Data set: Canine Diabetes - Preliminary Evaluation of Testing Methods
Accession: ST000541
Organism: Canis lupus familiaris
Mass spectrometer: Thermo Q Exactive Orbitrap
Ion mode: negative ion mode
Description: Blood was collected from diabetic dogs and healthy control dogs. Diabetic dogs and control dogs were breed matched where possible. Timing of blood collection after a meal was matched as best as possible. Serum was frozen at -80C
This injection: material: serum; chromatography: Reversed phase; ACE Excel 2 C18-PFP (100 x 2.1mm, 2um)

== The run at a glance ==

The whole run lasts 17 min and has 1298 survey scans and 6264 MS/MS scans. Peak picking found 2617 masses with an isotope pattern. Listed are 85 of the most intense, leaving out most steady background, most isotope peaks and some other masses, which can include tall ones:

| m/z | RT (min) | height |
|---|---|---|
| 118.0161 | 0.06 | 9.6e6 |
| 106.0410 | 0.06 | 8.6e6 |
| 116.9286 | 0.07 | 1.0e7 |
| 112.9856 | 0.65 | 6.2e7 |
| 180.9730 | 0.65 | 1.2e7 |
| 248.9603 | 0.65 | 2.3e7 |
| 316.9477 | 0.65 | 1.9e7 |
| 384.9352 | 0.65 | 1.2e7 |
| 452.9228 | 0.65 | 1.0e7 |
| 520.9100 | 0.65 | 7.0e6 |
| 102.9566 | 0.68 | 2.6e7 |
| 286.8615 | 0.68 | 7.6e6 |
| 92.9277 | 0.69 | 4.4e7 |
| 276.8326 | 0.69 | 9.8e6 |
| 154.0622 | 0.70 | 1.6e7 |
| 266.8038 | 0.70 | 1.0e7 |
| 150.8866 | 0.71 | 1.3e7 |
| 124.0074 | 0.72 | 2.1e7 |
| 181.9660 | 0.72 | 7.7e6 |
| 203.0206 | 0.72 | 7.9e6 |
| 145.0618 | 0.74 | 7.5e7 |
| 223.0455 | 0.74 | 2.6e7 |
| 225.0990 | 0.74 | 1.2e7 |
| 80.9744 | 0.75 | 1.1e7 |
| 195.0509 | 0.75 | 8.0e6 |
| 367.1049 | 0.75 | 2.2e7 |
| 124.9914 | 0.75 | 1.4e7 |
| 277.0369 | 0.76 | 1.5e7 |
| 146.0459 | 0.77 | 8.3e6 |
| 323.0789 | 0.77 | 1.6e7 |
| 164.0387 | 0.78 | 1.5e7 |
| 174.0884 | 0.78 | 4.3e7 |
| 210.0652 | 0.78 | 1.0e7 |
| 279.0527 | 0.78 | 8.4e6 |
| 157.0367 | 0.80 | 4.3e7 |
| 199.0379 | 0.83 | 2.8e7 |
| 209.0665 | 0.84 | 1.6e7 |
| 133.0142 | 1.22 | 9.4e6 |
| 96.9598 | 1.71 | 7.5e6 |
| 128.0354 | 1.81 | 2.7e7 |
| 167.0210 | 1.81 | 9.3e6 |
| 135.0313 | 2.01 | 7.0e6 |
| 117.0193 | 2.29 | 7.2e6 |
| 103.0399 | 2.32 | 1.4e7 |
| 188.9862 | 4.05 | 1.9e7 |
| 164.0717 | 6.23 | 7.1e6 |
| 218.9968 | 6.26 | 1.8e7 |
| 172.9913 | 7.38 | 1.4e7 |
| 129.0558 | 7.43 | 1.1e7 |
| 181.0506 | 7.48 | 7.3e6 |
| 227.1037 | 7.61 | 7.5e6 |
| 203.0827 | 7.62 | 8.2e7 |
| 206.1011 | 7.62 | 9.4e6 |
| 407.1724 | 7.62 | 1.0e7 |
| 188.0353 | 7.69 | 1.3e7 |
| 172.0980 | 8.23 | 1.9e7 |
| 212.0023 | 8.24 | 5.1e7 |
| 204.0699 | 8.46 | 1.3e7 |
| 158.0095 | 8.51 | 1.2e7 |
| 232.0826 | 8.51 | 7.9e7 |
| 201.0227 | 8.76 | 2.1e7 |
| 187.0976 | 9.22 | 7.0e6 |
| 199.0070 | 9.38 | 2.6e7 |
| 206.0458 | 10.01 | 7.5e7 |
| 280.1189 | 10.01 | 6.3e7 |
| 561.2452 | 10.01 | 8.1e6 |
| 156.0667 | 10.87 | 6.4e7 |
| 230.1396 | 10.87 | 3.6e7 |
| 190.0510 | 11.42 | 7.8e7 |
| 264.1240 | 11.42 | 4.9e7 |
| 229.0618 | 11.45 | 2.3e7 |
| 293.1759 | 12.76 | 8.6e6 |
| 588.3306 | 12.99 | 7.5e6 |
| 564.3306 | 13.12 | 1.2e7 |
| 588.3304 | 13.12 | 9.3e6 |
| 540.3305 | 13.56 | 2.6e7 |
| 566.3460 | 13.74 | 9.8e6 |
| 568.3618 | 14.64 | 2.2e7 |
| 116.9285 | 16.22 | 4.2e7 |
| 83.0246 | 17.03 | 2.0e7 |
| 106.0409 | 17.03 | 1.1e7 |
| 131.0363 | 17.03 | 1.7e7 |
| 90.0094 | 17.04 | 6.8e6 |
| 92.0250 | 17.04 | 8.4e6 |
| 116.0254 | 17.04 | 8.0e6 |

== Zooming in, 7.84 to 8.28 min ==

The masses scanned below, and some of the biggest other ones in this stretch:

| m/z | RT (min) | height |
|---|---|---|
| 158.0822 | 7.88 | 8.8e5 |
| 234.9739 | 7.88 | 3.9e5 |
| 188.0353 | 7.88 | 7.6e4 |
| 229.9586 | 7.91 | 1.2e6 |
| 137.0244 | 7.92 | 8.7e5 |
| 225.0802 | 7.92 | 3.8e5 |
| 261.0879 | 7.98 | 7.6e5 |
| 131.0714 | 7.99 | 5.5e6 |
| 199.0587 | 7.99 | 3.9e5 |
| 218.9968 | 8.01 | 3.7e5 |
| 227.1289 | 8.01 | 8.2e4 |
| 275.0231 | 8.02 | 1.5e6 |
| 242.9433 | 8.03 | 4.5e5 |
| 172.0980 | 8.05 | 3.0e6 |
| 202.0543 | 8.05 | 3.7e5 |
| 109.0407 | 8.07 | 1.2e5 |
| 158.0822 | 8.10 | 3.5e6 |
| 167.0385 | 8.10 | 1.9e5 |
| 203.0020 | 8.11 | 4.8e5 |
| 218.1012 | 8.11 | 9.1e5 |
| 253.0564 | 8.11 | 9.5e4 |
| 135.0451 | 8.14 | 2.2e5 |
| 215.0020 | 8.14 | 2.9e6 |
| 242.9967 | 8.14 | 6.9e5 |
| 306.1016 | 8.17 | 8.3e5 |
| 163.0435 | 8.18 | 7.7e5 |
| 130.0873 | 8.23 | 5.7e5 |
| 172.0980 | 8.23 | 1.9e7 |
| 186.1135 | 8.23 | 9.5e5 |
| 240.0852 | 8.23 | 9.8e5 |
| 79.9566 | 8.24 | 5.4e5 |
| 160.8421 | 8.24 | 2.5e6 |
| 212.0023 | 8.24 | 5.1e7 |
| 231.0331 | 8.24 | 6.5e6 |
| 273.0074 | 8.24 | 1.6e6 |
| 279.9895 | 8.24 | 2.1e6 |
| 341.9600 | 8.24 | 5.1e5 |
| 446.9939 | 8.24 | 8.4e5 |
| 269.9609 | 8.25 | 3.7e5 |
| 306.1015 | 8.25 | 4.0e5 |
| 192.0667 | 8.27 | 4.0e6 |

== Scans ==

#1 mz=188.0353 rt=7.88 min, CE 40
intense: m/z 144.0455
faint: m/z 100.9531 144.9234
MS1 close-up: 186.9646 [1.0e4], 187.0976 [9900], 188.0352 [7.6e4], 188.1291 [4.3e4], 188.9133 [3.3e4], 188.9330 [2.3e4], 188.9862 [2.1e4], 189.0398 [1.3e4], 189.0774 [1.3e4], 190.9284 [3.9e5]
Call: C10H6NO3-; most likely C10H7NO3 as [M-H]-. No structure assigned. (p = 0.98).
Fragment ions:
  m/z 144.0455 C9H6NO-
Ranked candidates for C10H7NO3 [M-H]-:
  Kynurenic acid, O=C(O)c1cc(=O)c2ccccc2[nH]1, p=17%
  alpha-cyano-4-hydroxycinnamic acid, N#CC(=Cc1ccc(O)cc1)C(=O)O, p=6%
  2-cyano-3-(3-hydroxyphenyl)-2-propenoic acid, N#CC(=Cc1cccc(O)c1)C(=O)O, p=3%
  something else, p=74%

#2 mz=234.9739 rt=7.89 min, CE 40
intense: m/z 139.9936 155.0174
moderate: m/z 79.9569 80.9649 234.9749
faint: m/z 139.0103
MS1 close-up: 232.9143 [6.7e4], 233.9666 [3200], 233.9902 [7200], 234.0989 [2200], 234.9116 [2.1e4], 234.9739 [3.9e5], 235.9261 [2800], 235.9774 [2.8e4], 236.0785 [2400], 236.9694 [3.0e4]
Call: C7H7O5S2-; most likely C7H8O5S2 as [M-H]-. No structure assigned. (p = 0.99). Class: Organic sulfuric acids and derivatives.
Fragment ions:
  m/z 80.9649 HO3S-
  m/z 139.9936 C6H4O2S-•
  m/z 155.0174 C7H7O2S-
  m/z 234.9749 precursor

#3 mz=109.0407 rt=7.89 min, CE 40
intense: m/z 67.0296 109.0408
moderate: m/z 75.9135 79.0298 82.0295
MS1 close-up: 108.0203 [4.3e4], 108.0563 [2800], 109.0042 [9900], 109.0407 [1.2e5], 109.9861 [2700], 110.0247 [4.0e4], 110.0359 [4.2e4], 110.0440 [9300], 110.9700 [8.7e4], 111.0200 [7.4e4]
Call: C5H5N2O-; most likely C5H6N2O as [M-H]-. No structure assigned. (p = 0.99).
Fragment ions:
  m/z 67.0296 C3H3N2-
  m/z 79.0298 C4H3N2-
  m/z 82.0295 C4H4NO-
  m/z 109.0408 precursor
Ranked candidates for C5H6N2O [M-H]-:
  1-Acetylimidazole, CC(=O)n1ccnc1, p=30%
  something else, p=70%

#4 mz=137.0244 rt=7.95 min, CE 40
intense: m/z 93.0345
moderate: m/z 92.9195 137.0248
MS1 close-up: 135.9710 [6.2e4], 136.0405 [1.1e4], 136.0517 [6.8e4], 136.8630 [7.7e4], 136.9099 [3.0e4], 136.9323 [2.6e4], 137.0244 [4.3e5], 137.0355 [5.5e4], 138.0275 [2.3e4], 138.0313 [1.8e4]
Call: C7H5O3-; most likely C7H6O3 as [M-H]-. No structure assigned. (p = 0.99).
Fragment ions:
  m/z 93.0345 C6H5O-
  m/z 137.0248 precursor
Ranked candidates for C7H6O3 [M-H]-:
  Salicylic acid, O=C(O)c1ccccc1O, p=19%
  4-Hydroxybenzoic acid, O=C(O)c1ccc(O)cc1, p=19%
  3-hydroxybenzoic acid, O=C(O)c1cccc(O)c1, p=5%
  something else, p=57%

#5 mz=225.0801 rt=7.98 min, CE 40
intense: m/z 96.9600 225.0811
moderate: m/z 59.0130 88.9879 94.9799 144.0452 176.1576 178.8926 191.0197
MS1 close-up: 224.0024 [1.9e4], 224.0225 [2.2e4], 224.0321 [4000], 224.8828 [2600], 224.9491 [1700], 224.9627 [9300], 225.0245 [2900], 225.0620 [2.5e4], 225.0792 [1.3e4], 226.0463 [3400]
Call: C8H17O5S-; most likely C8H18O5S as [M-H]-. No structure assigned. A better scan would help confirm this. (p = 0.77) The spectrum may be mixed.
Fragment ions:
  m/z 59.0130 C2H3O2-
  m/z 88.9879 C2HO4-
  m/z 94.9799 CH3O3S-
  m/z 96.9600 HO4S-
  m/z 225.0811 precursor
Ranked candidates for C8H18O5S [M-H]-:
  [(3R,6R)-6-hydroxyoctan-3-yl] hydrogen sulfate, CCC(O)CCC(CC)OS(=O)(=O)O, p=6%
  5-hydroxyoctan-3-yl hydrogen sulfate, CCCC(O)CC(CC)OS(=O)(=O)O, p=6%
  (2-ethyl-3-hydroxyhexyl) hydrogen sulfate, CCCC(O)C(CC)COS(=O)(=O)O, p=4%
  (6-hydroxy-2-methylheptan-3-yl) hydrogen sulfate, CC(O)CCC(OS(=O)(=O)O)C(C)C, p=3%
  something else, p=81%

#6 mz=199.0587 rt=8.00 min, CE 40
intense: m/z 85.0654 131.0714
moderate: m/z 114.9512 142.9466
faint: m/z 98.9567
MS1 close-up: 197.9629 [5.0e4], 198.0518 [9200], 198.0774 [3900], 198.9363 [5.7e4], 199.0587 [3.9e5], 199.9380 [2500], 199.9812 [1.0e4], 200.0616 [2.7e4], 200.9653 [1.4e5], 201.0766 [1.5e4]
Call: Composition C7H12NaO5-; not identified further. This ion alone may not settle the call. (p = 0.92).
Fragment ions:
  m/z 85.0654 C5H9O-
  m/z 131.0714 C6H11O3-

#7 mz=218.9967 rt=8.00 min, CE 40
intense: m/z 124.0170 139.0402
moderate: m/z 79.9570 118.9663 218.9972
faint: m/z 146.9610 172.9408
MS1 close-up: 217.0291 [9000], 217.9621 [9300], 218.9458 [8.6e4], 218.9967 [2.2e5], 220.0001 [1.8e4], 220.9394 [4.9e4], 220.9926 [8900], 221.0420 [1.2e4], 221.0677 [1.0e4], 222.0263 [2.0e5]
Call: C7H7O6S-; most likely C7H8O6S as [M-H]-. No structure assigned. (p = 1.00). Class: Organic sulfuric acids and derivatives.
Fragment ions:
  m/z 124.0170 C6H4O3-•
  m/z 139.0402 C7H7O3-
  m/z 218.9972 precursor
Ranked candidates for C7H8O6S [M-H]-:
  (4-hydroxy-2-methoxyphenyl) hydrogen sulfate, COc1cc(O)ccc1OS(=O)(=O)O, p=15%
  COc1cc(OS(=O)(=O)O)ccc1O (in silico), p=7%
  2-methylpyrogallol sulfate, COc1c(O)cccc1OS(=O)(=O)O, p=6%
  something else, p=72%

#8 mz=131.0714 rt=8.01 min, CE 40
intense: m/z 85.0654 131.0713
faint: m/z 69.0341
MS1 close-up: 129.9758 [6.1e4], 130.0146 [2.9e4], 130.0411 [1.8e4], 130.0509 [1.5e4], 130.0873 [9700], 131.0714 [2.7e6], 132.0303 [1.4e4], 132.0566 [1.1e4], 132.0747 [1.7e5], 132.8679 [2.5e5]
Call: Composition C6H11O3-; not identified further. (p = 1.00). Class: Fatty Acyls.
Fragment ions:
  m/z 69.0341 C4H5O-
  m/z 85.0654 C5H9O-
  m/z 131.0713 precursor

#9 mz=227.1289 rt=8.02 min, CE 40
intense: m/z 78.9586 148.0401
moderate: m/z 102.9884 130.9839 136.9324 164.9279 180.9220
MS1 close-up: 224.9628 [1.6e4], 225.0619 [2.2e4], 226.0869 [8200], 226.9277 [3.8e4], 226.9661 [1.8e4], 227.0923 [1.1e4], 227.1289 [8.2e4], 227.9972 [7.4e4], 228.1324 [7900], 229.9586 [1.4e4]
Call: Ion formula probably C12H19O4-. Much of the strong signal is not assigned to this ion.

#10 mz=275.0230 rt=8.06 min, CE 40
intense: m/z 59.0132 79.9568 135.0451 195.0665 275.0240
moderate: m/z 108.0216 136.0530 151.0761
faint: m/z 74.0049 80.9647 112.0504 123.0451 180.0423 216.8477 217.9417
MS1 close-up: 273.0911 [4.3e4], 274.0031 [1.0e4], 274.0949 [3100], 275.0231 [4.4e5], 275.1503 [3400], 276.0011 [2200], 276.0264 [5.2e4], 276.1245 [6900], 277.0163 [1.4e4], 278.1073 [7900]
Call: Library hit: Dihydro-ferulic acid sulfate; C10H12O7S; [M-H]-; COc1cc(CCC(=O)O)ccc1OS(=O)(=O)O. Isomers are not excluded. Belongs to Phenylpropanoids and polyketides > Phenylpropanoic acids.
Fragment ions:
  m/z 59.0132 C2H3O2- acetate or sugar cross-ring ion
  m/z 80.9647 HO3S-
  m/z 123.0451 C7H7O2-
  m/z 135.0451 C8H7O2-
  m/z 136.0530 C8H8O2-•
  m/z 151.0761 C9H11O2-
  m/z 195.0665 C10H11O4- (piece *Oc1ccc(CCC(=O)O)cc1OC)
  m/z 275.0240 precursor

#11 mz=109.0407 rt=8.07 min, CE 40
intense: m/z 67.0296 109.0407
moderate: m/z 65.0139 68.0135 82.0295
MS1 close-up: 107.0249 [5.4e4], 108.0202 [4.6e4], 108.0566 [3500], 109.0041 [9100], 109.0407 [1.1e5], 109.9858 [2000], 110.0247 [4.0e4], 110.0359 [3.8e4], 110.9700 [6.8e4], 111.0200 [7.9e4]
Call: C5H5N2O-; most likely C5H6N2O as [M-H]-. No structure assigned. (p = 0.98).
Fragment ions:
  m/z 65.0139 C3HN2-
  m/z 67.0296 C3H3N2-
  m/z 68.0135 C3H2NO-
  m/z 82.0295 C4H4NO-
  m/z 109.0407 precursor
Ranked candidates for C5H6N2O [M-H]-:
  N-[(Z)-2-cyanoethenyl]acetamide, CC(=O)NC=CC#N, p=43%
  N-(1-cyanoethenyl)acetamide, C=C(C#N)NC(C)=O, p=8%
  something else, p=49%

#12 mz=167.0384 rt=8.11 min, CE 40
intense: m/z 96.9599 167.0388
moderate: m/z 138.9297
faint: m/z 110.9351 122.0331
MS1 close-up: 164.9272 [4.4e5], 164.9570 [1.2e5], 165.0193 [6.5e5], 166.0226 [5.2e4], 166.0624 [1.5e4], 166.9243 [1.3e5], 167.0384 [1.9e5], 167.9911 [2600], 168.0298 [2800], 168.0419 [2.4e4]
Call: C5H11O4S-; most likely C5H12O4S as [M-H]-. No structure assigned. (p = 0.99). Class: Organic sulfuric acids and derivatives.
Fragment ions:
  m/z 96.9599 HO4S-
  m/z 167.0388 precursor
Ranked candidates for C5H12O4S [M-H]-:
  1-pentanol sulfate, CCCCCOS(=O)(=O)O, p=13%
  something else, p=87%

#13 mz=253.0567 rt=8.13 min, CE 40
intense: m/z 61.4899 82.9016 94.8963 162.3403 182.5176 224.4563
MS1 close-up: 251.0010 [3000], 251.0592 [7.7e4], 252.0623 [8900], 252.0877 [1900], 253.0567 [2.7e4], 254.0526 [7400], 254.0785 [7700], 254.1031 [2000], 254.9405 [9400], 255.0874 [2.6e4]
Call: Composition C8H13O9-; not identified further. This ion alone may not settle the call. Much of the strong signal is not assigned to this ion.

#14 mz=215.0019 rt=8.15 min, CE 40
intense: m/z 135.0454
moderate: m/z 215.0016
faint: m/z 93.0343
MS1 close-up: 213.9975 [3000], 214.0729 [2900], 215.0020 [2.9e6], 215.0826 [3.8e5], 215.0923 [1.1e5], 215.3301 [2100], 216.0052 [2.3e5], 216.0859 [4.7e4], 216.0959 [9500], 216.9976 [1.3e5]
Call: C8H7O5S-; most likely C8H8O5S as [M-H]-. No structure assigned. (p = 0.84).
Fragment ions:
  m/z 93.0343 C6H5O-
  m/z 135.0454 C8H7O2-
  m/z 215.0016 precursor

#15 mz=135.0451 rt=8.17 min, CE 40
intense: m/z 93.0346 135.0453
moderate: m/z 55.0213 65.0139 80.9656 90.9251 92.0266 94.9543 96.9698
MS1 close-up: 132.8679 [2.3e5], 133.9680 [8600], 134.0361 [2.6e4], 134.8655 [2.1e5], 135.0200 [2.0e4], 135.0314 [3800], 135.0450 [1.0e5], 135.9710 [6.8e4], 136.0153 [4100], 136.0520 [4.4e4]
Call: Appears at about the same time as scan 14, which has this ion among its fragments, so it may be a piece broken off in the ion source. From this scan alone: C8H7O2-; most likely C8H8O2 as [M-H]-. No structure assigned. The spectrum may be mixed.

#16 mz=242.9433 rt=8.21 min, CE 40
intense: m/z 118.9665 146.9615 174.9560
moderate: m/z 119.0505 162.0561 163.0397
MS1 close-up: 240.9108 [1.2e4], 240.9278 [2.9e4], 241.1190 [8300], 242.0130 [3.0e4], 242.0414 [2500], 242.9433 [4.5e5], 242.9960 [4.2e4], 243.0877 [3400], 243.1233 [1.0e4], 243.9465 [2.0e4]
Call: Likely inorganic or metal-containing ion. (p = 0.80)

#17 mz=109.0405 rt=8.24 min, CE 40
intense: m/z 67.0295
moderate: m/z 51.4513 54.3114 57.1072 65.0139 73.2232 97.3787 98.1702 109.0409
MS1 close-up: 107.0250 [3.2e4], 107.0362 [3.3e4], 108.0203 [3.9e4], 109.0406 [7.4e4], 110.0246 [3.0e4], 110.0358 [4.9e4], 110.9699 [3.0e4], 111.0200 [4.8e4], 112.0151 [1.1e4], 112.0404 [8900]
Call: C5H5N2O-; most likely C5H6N2O as [M-H]-. No structure assigned. A better scan would help confirm this. (p = 0.92).
Fragment ions:
  m/z 65.0139 C3HN2-
  m/z 67.0295 C3H3N2-
  m/z 109.0409 precursor
Ranked candidates for C5H6N2O [M-H]-:
  N-[(Z)-2-cyanoethenyl]acetamide, CC(=O)NC=CC#N, p=39%
  N-(1-cyanoethenyl)acetamide, C=C(C#N)NC(C)=O, p=7%
  something else, p=54%

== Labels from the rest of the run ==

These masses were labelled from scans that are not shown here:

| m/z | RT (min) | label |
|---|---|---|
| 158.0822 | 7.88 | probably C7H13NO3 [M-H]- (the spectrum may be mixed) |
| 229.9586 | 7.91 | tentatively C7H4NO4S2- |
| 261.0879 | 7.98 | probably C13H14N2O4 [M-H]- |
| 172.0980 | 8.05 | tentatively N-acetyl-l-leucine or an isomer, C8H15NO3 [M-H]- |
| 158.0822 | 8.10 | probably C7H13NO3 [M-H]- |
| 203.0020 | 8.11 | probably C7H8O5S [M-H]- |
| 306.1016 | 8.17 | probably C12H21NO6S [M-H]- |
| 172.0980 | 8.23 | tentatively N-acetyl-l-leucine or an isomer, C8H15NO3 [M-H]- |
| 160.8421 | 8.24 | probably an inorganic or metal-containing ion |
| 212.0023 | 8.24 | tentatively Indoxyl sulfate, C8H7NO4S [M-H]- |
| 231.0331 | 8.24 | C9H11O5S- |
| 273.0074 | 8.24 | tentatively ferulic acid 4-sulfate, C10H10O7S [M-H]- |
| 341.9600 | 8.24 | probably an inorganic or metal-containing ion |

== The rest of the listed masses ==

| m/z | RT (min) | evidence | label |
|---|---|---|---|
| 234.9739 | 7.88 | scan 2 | probably C7H8O5S2 [M-H]- |
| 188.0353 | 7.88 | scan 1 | probably C10H7NO3 [M-H]- |
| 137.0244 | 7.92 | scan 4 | probably C7H6O3 [M-H]- |
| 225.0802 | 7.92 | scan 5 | probably C8H18O5S [M-H]- (the spectrum may be mixed) |
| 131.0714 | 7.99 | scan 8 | C6H11O3- |
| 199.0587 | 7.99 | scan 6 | probably C7H12NaO5- |
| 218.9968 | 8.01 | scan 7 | probably C7H8O6S [M-H]- |
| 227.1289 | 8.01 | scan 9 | tentatively C12H19O4- (the spectrum may be mixed) |
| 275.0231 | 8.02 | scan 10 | putatively Dihydro-ferulic acid sulfate, C10H12O7S [M-H]- |
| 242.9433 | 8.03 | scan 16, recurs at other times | probably an inorganic or metal-containing ion (perhaps background, or a peak's tail) |
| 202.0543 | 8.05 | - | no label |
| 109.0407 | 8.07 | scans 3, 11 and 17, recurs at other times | probably C5H6N2O [M-H]- (perhaps background, or a peak's tail) |
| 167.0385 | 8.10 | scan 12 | probably C5H12O4S [M-H]- |
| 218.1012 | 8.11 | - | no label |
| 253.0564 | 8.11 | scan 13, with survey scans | probably an isotope peak of 251.0592, and not the ion that its scan alone suggests |
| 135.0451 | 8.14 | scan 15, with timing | C8H7O2-, probably an in-source fragment of the molecule that gives 215.0020 (C8H8O5S) |
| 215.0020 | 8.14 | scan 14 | probably C8H8O5S [M-H]- |
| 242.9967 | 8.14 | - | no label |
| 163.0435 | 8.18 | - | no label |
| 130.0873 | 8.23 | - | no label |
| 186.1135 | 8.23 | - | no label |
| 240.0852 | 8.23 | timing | probably [M-H+HCOONa]- of the molecule that gives 172.0980 (tentatively N-acetyl-l-leucine or an isomer) |
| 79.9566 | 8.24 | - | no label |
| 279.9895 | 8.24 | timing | probably [M-H+HCOONa]- of the molecule that gives 212.0023 (tentatively Indoxyl sulfate) |
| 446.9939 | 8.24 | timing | probably [2M+Na-2H]- of the molecule that gives 212.0023 (tentatively Indoxyl sulfate) |
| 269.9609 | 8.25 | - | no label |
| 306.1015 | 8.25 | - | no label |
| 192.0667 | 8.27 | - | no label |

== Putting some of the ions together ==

- At 8.14 min, 2 masses probably come from one molecule, C8H8O5S: 215.0020 [M-H]- and 135.0451 fragment.
- At 8.23 min, 2 masses probably come from one molecule, tentatively N-acetyl-l-leucine or an isomer (C8H15NO3): 172.0980 [M-H]- and 240.0852 [M-H+HCOONa]-.
- At 8.24 min, 3 masses probably come from one molecule, tentatively Indoxyl sulfate (C8H7NO4S): 212.0023 [M-H]-, 279.9895 [M-H+HCOONa]- and 446.9939 [2M+Na-2H]-.